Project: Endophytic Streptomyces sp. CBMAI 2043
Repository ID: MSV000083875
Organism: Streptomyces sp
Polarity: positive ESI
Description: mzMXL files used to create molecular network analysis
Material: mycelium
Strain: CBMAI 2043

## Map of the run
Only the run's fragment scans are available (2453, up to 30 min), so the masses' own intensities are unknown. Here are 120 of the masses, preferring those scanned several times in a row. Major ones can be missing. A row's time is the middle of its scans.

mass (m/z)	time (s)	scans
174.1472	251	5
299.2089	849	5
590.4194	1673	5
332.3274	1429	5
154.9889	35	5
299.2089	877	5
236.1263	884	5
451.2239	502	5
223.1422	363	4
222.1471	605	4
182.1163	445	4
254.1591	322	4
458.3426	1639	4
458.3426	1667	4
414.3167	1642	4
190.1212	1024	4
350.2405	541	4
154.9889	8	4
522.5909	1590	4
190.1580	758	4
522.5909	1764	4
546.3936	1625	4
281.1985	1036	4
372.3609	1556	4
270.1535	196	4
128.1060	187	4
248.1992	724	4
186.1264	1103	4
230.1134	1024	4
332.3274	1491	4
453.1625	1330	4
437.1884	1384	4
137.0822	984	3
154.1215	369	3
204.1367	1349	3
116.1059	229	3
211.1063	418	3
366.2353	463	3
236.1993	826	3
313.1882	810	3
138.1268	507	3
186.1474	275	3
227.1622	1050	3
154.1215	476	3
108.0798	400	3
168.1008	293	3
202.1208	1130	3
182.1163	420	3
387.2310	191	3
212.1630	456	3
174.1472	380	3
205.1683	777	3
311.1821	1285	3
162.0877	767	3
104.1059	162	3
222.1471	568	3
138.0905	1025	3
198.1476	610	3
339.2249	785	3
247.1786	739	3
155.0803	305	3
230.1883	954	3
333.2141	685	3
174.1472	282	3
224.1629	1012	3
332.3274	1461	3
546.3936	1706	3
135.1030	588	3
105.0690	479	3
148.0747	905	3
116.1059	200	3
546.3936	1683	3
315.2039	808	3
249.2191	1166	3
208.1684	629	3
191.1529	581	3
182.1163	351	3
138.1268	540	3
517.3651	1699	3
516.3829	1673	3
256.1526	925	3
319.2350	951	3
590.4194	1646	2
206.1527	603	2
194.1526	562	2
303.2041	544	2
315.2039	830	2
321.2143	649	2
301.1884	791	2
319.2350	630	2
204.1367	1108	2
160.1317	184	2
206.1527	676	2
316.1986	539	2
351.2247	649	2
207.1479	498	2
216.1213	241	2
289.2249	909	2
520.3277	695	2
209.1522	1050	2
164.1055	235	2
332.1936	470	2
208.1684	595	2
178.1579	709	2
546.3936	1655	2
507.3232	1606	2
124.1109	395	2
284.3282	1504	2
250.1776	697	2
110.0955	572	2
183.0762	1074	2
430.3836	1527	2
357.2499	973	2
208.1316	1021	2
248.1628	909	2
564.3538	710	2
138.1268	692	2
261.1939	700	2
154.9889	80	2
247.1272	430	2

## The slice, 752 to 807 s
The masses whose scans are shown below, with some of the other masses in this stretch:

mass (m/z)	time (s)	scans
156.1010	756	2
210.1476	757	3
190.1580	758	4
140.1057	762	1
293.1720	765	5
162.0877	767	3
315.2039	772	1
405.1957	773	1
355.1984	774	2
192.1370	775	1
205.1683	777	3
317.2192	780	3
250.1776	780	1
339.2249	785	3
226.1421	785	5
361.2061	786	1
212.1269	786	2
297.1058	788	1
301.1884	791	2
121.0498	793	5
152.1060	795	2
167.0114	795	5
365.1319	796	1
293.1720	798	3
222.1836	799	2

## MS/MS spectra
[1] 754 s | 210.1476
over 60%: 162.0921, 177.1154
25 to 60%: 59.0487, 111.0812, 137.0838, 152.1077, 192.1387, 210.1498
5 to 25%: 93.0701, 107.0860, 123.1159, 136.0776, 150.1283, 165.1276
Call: C12H20NO2+; most likely C12H19NO2 as [M+H]+. No structure assigned. Estimated probability 0.95.
Peak assignments: m/z 59.0487 C3H7O+; m/z 93.0701 C7H9+; m/z 107.0860 C8H11+; m/z 111.0812 C7H11O+ (C5H9NO lost); m/z 137.0838 C8H11NO+•; m/z 150.1283 C10H16N+ (C2H4O2 lost); m/z 152.1077 C9H14NO+ (C3H6O lost); m/z 162.0921 C10H12NO+; m/z 165.1276 C11H17O+ (CH3NO lost); m/z 177.1154 C11H15NO+•; m/z 192.1387 C12H18NO+ (H2O lost); m/z 210.1498 C12H20NO2+ precursor

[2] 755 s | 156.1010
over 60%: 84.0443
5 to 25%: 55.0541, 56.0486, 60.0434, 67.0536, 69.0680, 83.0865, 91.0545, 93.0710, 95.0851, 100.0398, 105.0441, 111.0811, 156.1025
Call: The ion is C8H14NO2+. Estimated probability 0.99.
Peak assignments: m/z 55.0541 C4H7+; m/z 56.0486 C3H6N+; m/z 60.0434 C2H6NO+ (C6H8O lost); m/z 67.0536 C5H7+ (C3H7NO2 lost); m/z 83.0865 C6H11+ (C2H3NO2 lost); m/z 84.0443 C4H6NO+ (C4H8O lost); m/z 91.0545 C7H7+; m/z 95.0851 C7H11+ (CH3NO2 lost); m/z 100.0398 C4H6NO2+ (C4H8 lost); m/z 111.0811 C7H11O+ (CH3NO lost); m/z 156.1025 C8H14NO2+ precursor

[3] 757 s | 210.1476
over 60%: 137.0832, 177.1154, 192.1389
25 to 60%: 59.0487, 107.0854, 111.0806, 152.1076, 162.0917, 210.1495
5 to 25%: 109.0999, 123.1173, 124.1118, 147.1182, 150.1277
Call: C12H20NO2+; most likely C12H19NO2 as [M+H]+. No structure assigned. Estimated probability 0.95.
Peak assignments: m/z 59.0487 C3H7O+; m/z 107.0854 C8H11+; m/z 111.0806 C7H11O+ (C5H9NO lost); m/z 123.1173 C9H15+ (C3H5NO2 lost); m/z 124.1118 C8H14N+ (C4H6O2 lost); m/z 137.0832 C8H11NO+•; m/z 150.1277 C10H16N+ (C2H4O2 lost); m/z 152.1076 C9H14NO+ (C3H6O lost); m/z 162.0917 C10H12NO+; m/z 177.1154 C11H15NO+•; m/z 192.1389 C12H18NO+ (H2O lost); m/z 210.1495 C12H20NO2+ precursor

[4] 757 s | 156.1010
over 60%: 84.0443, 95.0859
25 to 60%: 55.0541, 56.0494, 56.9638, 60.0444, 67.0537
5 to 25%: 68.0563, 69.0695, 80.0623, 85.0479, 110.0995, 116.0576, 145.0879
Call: The ion is C8H14NO2+. Estimated probability 0.99.
Peak assignments: m/z 55.0541 C4H7+; m/z 56.0494 C3H6N+; m/z 60.0444 C2H6NO+ (C6H8O lost); m/z 67.0537 C5H7+ (C3H7NO2 lost); m/z 69.0695 C5H9+ (C3H5NO2 lost); m/z 84.0443 C4H6NO+ (C4H8O lost); m/z 95.0859 C7H11+ (CH3NO2 lost)

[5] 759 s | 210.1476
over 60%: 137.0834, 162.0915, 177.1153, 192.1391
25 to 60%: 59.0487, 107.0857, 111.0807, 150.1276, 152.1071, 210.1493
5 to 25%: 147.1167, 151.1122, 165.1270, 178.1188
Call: C12H20NO2+; most likely C12H19NO2 as [M+H]+. No structure assigned. Estimated probability 0.95.
Peak assignments: m/z 59.0487 C3H7O+; m/z 107.0857 C8H11+; m/z 111.0807 C7H11O+ (C5H9NO lost); m/z 137.0834 C8H11NO+•; m/z 147.1167 C11H15+ (CH5NO2 lost); m/z 150.1276 C10H16N+ (C2H4O2 lost); m/z 151.1122 C10H15O+ (C2H5NO lost); m/z 152.1071 C9H14NO+ (C3H6O lost); m/z 162.0915 C10H12NO+; m/z 165.1270 C11H17O+ (CH3NO lost); m/z 177.1153 C11H15NO+•; m/z 192.1391 C12H18NO+ (H2O lost); m/z 210.1493 C12H20NO2+ precursor

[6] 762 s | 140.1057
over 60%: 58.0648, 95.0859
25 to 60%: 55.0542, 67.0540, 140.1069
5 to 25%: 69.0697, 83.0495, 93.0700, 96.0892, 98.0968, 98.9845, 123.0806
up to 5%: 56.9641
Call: The ion is C8H14NO+. Estimated probability 1.00.
Peak assignments: m/z 55.0542 C4H7+ (C4H7NO lost); m/z 58.0648 C3H8N+ (C5H6O lost); m/z 67.0540 C5H7+ (C3H7NO lost); m/z 69.0697 C5H9+ (C3H5NO lost); m/z 83.0495 C5H7O+ (C3H7N lost); m/z 93.0700 C7H9+ (CH5NO lost); m/z 95.0859 C7H11+ (CH3NO lost); m/z 98.0968 C6H12N+ (C2H2O lost); m/z 123.0806 C8H11O+ (NH3 lost); m/z 140.1069 C8H14NO+ precursor

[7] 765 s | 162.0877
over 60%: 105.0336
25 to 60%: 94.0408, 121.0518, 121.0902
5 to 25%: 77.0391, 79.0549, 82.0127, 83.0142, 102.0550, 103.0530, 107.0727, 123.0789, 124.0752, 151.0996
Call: The ion is C8H13NNaO+. This ion alone may not settle the call. Much of the strong signal is not assigned to this ion.

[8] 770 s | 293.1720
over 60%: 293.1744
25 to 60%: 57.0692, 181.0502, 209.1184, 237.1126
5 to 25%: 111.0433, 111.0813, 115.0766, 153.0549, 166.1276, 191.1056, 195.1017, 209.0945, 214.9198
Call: The ion is C17H25O4+. Estimated probability 0.98.
Peak assignments: m/z 57.0692 C4H9+; m/z 111.0433 C6H7O2+; m/z 111.0813 C7H11O+; m/z 153.0549 C8H9O3+; m/z 181.0502 C9H9O4+; m/z 195.1017 C11H15O3+ (C6H10O lost); m/z 209.1184 C12H17O3+ (C5H8O lost); m/z 237.1126 C13H17O4+ (C4H8 lost); m/z 293.1744 C17H25O4+ precursor

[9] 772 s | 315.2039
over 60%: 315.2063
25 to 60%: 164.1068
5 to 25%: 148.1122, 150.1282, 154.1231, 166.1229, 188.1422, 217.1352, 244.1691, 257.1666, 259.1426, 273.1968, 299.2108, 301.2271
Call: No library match. Tentative formulas, best first: C19H27N2O2+, score 0.46. Precursor loses C2H2O to 273.1968. Fragments with one fitting formula: 166.1229 C10H16NO+, 154.1231 C9H16NO+, 150.1282 C10H16N+, 148.1122 C10H14N+.

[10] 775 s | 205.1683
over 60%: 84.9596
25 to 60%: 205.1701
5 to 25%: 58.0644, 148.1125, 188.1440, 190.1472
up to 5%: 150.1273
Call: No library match. No formula scored well. Fragments with one fitting formula: 58.0644 C3H8N+.

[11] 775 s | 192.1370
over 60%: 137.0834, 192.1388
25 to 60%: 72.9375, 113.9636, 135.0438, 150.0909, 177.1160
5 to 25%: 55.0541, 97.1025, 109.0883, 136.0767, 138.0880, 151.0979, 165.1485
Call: C12H18NO+; most likely C12H17NO as [M+H]+. No structure assigned.

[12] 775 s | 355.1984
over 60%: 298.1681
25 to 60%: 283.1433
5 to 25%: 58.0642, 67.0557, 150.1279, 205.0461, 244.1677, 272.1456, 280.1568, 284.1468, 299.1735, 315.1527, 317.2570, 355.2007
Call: The ion is C21H27N2O3+. Estimated probability 0.92.
Peak assignments: m/z 58.0642 C3H8N+; m/z 150.1279 C10H16N+; m/z 283.1433 C17H19N2O2+ (C4H8O lost); m/z 298.1681 C18H22N2O2+•; m/z 355.2007 C21H27N2O3+ precursor

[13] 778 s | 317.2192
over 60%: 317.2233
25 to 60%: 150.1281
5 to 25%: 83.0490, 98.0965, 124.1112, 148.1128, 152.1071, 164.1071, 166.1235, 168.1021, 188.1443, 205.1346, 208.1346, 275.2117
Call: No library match. Tentative formulas, best first: C19H29N2O2+, score 0.41. Precursor loses C2H2O to 275.2117. Fragments with one fitting formula: 166.1235 C10H16NO+, 152.1071 C9H14NO+, 150.1281 C10H16N+, 148.1128 C10H14N+, 98.0965 C6H12N+.

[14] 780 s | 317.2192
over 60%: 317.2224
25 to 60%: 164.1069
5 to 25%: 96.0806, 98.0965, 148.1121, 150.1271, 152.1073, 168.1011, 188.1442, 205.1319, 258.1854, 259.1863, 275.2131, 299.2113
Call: Best formula C19H28N2O2 as [M+H]+; not identified further.
Peak assignments: m/z 96.0806 C6H10N+; m/z 98.0965 C6H12N+; m/z 148.1121 C10H14N+; m/z 150.1271 C10H16N+; m/z 152.1073 C9H14NO+; m/z 164.1069 C10H14NO+; m/z 168.1011 C9H14NO2+; m/z 188.1442 C13H18N+; m/z 258.1854 C17H24NO+ (C2H5NO lost); m/z 275.2131 C17H27N2O+ (C2H2O lost); m/z 299.2113 C19H27N2O+ (H2O lost); m/z 317.2224 C19H29N2O2+ precursor

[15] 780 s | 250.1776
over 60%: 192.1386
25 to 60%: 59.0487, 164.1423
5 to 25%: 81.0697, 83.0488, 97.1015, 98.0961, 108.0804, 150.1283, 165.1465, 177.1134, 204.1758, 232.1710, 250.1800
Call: C15H24NO2+; most likely C15H23NO2 as [M+H]+. No structure assigned. Estimated probability 0.89.
Peak assignments: m/z 59.0487 C3H7O+; m/z 81.0697 C6H9+; m/z 83.0488 C5H7O+; m/z 97.1015 C7H13+; m/z 98.0961 C6H12N+; m/z 108.0804 C7H10N+; m/z 150.1283 C10H16N+; m/z 192.1386 C12H18NO+ (C3H6O lost); m/z 204.1758 C14H22N+ (CH2O2 lost); m/z 250.1800 C15H24NO2+ precursor

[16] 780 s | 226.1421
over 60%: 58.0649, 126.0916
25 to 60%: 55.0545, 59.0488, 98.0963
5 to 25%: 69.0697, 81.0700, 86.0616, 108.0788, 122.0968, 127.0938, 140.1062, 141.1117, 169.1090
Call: The ion is C12H20NO3+. Estimated probability 0.98.
Peak assignments: m/z 55.0545 C4H7+; m/z 58.0649 C3H8N+; m/z 59.0488 C3H7O+; m/z 69.0697 C5H9+; m/z 81.0700 C6H9+; m/z 98.0963 C6H12N+; m/z 122.0968 C8H12N+; m/z 126.0916 C7H12NO+; m/z 140.1062 C8H14NO+ (C4H6O2 lost)

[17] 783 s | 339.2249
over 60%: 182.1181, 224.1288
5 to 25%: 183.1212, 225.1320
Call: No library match. Tentative formulas, best first: C18H31N2O4+, score 0.84. Top candidate: [M+H]+ of C18H30N2O4. Under C18H31N2O4+: assigned product ions: 224.1288 C12H18NO3+, 182.1181 C10H16NO2+.

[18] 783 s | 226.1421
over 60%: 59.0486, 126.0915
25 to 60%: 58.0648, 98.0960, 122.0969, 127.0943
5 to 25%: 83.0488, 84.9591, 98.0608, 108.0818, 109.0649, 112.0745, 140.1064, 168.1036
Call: The ion is C12H20NO3+. Estimated probability 0.98.
Peak assignments: m/z 58.0648 C3H8N+; m/z 59.0486 C3H7O+; m/z 83.0488 C5H7O+; m/z 98.0608 C5H8NO+; m/z 98.0960 C6H12N+; m/z 108.0818 C7H10N+; m/z 109.0649 C7H9O+; m/z 122.0969 C8H12N+; m/z 126.0915 C7H12NO+; m/z 140.1064 C8H14NO+ (C4H6O2 lost)

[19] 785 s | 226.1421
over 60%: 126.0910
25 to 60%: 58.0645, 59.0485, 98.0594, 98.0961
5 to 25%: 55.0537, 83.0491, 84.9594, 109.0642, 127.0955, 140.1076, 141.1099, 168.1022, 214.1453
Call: The ion is C12H20NO3+. Estimated probability 0.98.
Peak assignments: m/z 55.0537 C4H7+; m/z 58.0645 C3H8N+; m/z 59.0485 C3H7O+; m/z 83.0491 C5H7O+; m/z 98.0594 C5H8NO+; m/z 98.0961 C6H12N+; m/z 109.0642 C7H9O+; m/z 126.0910 C7H12NO+; m/z 140.1076 C8H14NO+ (C4H6O2 lost); m/z 168.1022 C9H14NO2+ (C3H6O lost)

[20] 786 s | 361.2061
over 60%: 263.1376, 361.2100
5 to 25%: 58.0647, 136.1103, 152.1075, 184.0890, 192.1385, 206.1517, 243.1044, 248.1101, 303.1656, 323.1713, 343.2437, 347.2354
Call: Ion formula probably C18H30N2NaO4+. Estimated probability 0.54.
Peak assignments: m/z 58.0647 C3H8N+; m/z 136.1103 C7H15NNa+; m/z 152.1075 C9H14NO+; m/z 184.0890 C13H12O+•; m/z 192.1385 C12H18NO+; m/z 206.1517 C11H21NNaO+; m/z 263.1376 C12H20N2NaO3+ (C6H10O lost); m/z 361.2100 C18H30N2NaO4+ precursor

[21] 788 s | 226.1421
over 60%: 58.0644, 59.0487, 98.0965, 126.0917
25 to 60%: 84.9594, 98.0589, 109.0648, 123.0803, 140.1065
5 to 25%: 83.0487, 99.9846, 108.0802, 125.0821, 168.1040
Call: The ion is C12H20NO3+. Estimated probability 0.98.
Peak assignments: m/z 58.0644 C3H8N+; m/z 59.0487 C3H7O+; m/z 83.0487 C5H7O+; m/z 98.0965 C6H12N+; m/z 108.0802 C7H10N+; m/z 109.0648 C7H9O+; m/z 123.0803 C8H11O+; m/z 126.0917 C7H12NO+; m/z 140.1065 C8H14NO+ (C4H6O2 lost)

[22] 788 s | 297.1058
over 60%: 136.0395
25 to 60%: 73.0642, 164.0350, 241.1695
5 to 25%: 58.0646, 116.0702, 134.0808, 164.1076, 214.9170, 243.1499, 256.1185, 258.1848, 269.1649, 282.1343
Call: Tentatively COC(=O)C(NC(=O)c1cccc(NC=O)c1O)C(C)O or a related isomer (C13H16N2O6, [M+H]+). Estimated probability 0.64.
Peak assignments: m/z 58.0646 C3H8N+; m/z 73.0642 C4H9O+; m/z 116.0702 C5H10NO2+; m/z 134.0808 C5H12NO3+; m/z 136.0395 C7H6NO2+; m/z 164.0350 C8H6NO3+; m/z 164.1076 C10H14NO+
Ranked candidates for C13H16N2O6 [M+H]+: 43% COC(=O)C(NC(=O)c1cccc(NC=O)c1O)C(C)O; 6% COCCNC(=O)COC(=O)Cc1ccccc1[N+](=O)[O-]; 51% other

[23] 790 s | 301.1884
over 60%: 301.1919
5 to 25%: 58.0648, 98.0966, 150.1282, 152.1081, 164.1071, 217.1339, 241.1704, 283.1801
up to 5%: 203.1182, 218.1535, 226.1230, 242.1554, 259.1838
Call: Ion formula probably C18H25N2O2+. Estimated probability 0.82.
Peak assignments: m/z 58.0648 C3H8N+; m/z 98.0966 C6H12N+; m/z 150.1282 C10H16N+; m/z 164.1071 C10H14NO+; m/z 203.1182 C12H15N2O+ (C6H10O lost); m/z 217.1339 C13H17N2O+ (C5H8O lost); m/z 218.1535 C14H20NO+ (C4H5NO lost); m/z 226.1230 C15H16NO+ (C3H9NO lost); m/z 241.1704 C16H21N2+ (C2H4O2 lost); m/z 242.1554 C16H20NO+ (C2H5NO lost); m/z 283.1801 C18H23N2O+ (H2O lost); m/z 301.1919 C18H25N2O2+ precursor

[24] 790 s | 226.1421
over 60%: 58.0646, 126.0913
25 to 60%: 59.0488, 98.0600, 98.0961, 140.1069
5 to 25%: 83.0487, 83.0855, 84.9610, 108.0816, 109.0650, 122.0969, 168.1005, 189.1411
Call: The ion is C12H20NO3+. Estimated probability 0.98.
Peak assignments: m/z 58.0646 C3H8N+; m/z 59.0488 C3H7O+; m/z 83.0487 C5H7O+; m/z 83.0855 C6H11+; m/z 98.0600 C5H8NO+; m/z 98.0961 C6H12N+; m/z 108.0816 C7H10N+; m/z 109.0650 C7H9O+; m/z 122.0969 C8H12N+; m/z 126.0913 C7H12NO+; m/z 140.1069 C8H14NO+ (C4H6O2 lost)

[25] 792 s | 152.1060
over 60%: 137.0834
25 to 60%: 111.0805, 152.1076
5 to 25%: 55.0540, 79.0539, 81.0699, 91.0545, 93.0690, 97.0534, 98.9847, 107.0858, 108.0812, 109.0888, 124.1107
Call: C9H14NO+; most likely C9H13NO as [M+H]+. No structure assigned. Estimated probability 0.93.
Peak assignments: m/z 55.0540 C4H7+ (C5H7NO lost); m/z 79.0539 C6H7+ (C3H7NO lost); m/z 81.0699 C6H9+ (C3H5NO lost); m/z 91.0545 C7H7+ (C2H7NO lost); m/z 93.0690 C7H9+ (C2H5NO lost); m/z 107.0858 C8H11+ (CH3NO lost); m/z 108.0812 C7H10N+ (C2H4O lost); m/z 111.0805 C7H11O+ (C2H3N lost); m/z 137.0834 C8H11NO+•; m/z 152.1076 C9H14NO+ precursor

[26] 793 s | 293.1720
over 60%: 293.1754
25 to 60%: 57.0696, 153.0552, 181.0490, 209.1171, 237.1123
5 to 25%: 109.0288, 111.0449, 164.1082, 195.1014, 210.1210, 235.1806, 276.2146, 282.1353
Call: The ion is C17H25O4+. Estimated probability 0.94.
Peak assignments: m/z 57.0696 C4H9+; m/z 109.0288 C6H5O2+; m/z 111.0449 C6H7O2+; m/z 153.0552 C8H9O3+; m/z 181.0490 C9H9O4+; m/z 195.1014 C11H15O3+ (C6H10O lost); m/z 209.1171 C12H17O3+ (C5H8O lost); m/z 237.1123 C13H17O4+ (C4H8 lost); m/z 293.1754 C17H25O4+ precursor

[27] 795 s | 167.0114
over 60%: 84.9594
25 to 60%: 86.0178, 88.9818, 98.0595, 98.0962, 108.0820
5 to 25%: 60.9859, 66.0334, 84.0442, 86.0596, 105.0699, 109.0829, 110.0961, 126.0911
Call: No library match. No formula scored well.

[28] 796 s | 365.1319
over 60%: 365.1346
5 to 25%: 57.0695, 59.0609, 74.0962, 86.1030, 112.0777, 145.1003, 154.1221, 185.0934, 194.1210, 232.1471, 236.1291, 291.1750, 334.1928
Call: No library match. No formula scored well. Fragments with one fitting formula: 74.0962 C4H12N+, 59.0609 C2H7N2+, 57.0695 C4H9+.

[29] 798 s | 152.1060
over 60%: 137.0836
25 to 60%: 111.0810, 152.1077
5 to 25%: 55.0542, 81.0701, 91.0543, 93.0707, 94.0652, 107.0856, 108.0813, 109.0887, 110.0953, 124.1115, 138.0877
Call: C9H14NO+; most likely C9H13NO as [M+H]+. No structure assigned. Estimated probability 0.94.
Peak assignments: m/z 55.0542 C4H7+ (C5H7NO lost); m/z 81.0701 C6H9+ (C3H5NO lost); m/z 91.0543 C7H7+ (C2H7NO lost); m/z 93.0707 C7H9+ (C2H5NO lost); m/z 94.0652 C6H8N+ (C3H6O lost); m/z 107.0856 C8H11+ (CH3NO lost); m/z 108.0813 C7H10N+ (C2H4O lost); m/z 111.0810 C7H11O+ (C2H3N lost); m/z 124.1115 C8H14N+ (CO lost); m/z 137.0836 C8H11NO+•; m/z 152.1077 C9H14NO+ precursor

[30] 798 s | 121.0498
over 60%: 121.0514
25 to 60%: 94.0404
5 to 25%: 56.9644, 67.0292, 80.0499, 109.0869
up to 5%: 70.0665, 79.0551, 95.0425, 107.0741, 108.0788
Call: C5H5N4+; most likely C5H4N4 as [M+H]+. No structure assigned. The call may need more than this one scan. Estimated probability 0.70.
Peak assignments: m/z 67.0292 C3H3N2+ (C2H2N2 lost); m/z 94.0404 C4H4N3+ (HCN lost); m/z 121.0514 C5H5N4+ precursor
Ranked candidates for C5H4N4 [M+H]+: 27% Purine, c1ncc2nc[nH]c2n1; 4% 1H-pyrrolo[2,3-d]imidazol-5-imine, N=C1C=c2[nH]cnc2=N1; 3% 2-(1H-azirin-2-yl)-1,3,5-triazine, C1=C(c2ncncn2)N1; 3% 2,4,7,8-tetrazabicyclo[4.2.1]nona-1(8),2,4,6(9)-tetraene, C1=NC=Nc2cc1[nH]n2; 63% other

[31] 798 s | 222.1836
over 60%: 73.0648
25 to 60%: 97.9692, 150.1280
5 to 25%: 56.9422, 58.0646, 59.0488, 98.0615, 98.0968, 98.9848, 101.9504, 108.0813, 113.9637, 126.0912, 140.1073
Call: Ion formula probably C14H24NO+. Estimated probability 0.65.
Peak assignments: m/z 58.0646 C3H8N+; m/z 59.0488 C3H7O+; m/z 73.0648 C4H9O+; m/z 98.0968 C6H12N+; m/z 108.0813 C7H10N+; m/z 126.0912 C7H12NO+ (C7H12 lost); m/z 140.1073 C8H14NO+ (C6H10 lost); m/z 150.1280 C10H16N+ (C4H8O lost)

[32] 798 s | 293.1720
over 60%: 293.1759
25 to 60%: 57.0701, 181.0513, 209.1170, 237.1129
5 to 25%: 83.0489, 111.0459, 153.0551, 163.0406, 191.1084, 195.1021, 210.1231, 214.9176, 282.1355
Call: The ion is C17H25O4+. This scan alone may not settle the call. Estimated probability 0.92.
Peak assignments: m/z 57.0701 C4H9+; m/z 83.0489 C5H7O+; m/z 153.0551 C8H9O3+; m/z 195.1021 C11H15O3+ (C6H10O lost); m/z 209.1170 C12H17O3+ (C5H8O lost); m/z 237.1129 C13H17O4+ (C4H8 lost); m/z 293.1759 C17H25O4+ precursor

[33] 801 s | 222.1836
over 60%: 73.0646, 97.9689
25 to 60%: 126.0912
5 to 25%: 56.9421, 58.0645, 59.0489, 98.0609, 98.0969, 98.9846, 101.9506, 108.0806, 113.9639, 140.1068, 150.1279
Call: Ion formula probably C14H24NO+. Estimated probability 0.65.
Peak assignments: m/z 58.0645 C3H8N+; m/z 59.0489 C3H7O+; m/z 73.0646 C4H9O+; m/z 98.0609 C5H8NO+; m/z 98.0969 C6H12N+; m/z 108.0806 C7H10N+; m/z 126.0912 C7H12NO+ (C7H12 lost); m/z 140.1068 C8H14NO+ (C6H10 lost); m/z 150.1279 C10H16N+ (C4H8O lost)

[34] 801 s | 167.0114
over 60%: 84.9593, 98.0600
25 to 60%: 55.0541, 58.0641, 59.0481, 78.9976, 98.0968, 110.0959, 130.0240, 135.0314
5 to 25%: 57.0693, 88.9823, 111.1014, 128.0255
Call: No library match. No formula scored well. Fragments with one fitting formula: 55.0541 C4H7+.

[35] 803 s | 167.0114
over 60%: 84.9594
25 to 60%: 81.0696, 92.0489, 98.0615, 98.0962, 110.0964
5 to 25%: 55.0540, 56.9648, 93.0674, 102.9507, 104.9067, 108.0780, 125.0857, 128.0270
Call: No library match. No formula scored well. Fragments with one fitting formula: 92.0489 C6H6N+, 55.0540 C4H7+.

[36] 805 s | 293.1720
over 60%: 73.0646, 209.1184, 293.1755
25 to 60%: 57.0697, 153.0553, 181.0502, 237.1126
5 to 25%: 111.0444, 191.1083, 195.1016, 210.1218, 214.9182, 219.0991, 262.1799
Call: Ion formula probably C17H25O4+. Estimated probability 0.83.
Peak assignments: m/z 57.0697 C4H9+; m/z 73.0646 C4H9O+; m/z 111.0444 C6H7O2+; m/z 153.0553 C8H9O3+; m/z 181.0502 C9H9O4+; m/z 195.1016 C11H15O3+ (C6H10O lost); m/z 209.1184 C12H17O3+ (C5H8O lost); m/z 237.1126 C13H17O4+ (C4H8 lost); m/z 293.1755 C17H25O4+ precursor

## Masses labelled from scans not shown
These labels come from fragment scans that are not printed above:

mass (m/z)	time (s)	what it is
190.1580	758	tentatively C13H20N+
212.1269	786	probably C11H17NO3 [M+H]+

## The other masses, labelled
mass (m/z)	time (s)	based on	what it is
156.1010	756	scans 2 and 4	C8H14NO2+
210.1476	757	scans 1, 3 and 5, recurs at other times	probably C12H19NO2 [M+H]+ (perhaps background, or a peak's tail)
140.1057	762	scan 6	C8H14NO+
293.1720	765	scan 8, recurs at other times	C17H25O4+ (perhaps background, or a peak's tail)
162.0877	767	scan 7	probably C8H13NNaO+ (the spectrum may be mixed)
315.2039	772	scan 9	unknown
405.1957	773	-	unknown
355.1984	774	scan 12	C21H27N2O3+
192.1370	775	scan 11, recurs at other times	probably C12H17NO [M+H]+ (perhaps background, or a peak's tail)
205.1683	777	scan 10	unknown
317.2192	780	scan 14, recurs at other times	probably C19H28N2O2 [M+H]+ (perhaps background, or a peak's tail)
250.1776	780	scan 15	probably C15H23NO2 [M+H]+
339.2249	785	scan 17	unknown
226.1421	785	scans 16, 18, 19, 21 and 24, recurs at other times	C12H20NO3+ (perhaps background, or a peak's tail)
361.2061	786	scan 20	tentatively C18H30N2NaO4+
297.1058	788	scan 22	tentatively COC(=O)C(NC(=O)c1cccc(NC=O)c1O)C(C)O or an isomer, C13H16N2O6 [M+H]+
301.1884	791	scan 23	tentatively C18H25N2O2+
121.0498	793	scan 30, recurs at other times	probably C5H4N4 [M+H]+ (perhaps background, or a peak's tail)
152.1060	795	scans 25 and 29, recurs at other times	probably C9H13NO [M+H]+ (perhaps background, or a peak's tail)
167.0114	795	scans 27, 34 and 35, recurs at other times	unknown (perhaps background, or a peak's tail)
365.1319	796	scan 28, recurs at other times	unknown (perhaps background, or a peak's tail)
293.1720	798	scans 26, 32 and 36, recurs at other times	C17H25O4+ (perhaps background, or a peak's tail)
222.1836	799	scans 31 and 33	tentatively C14H24NO+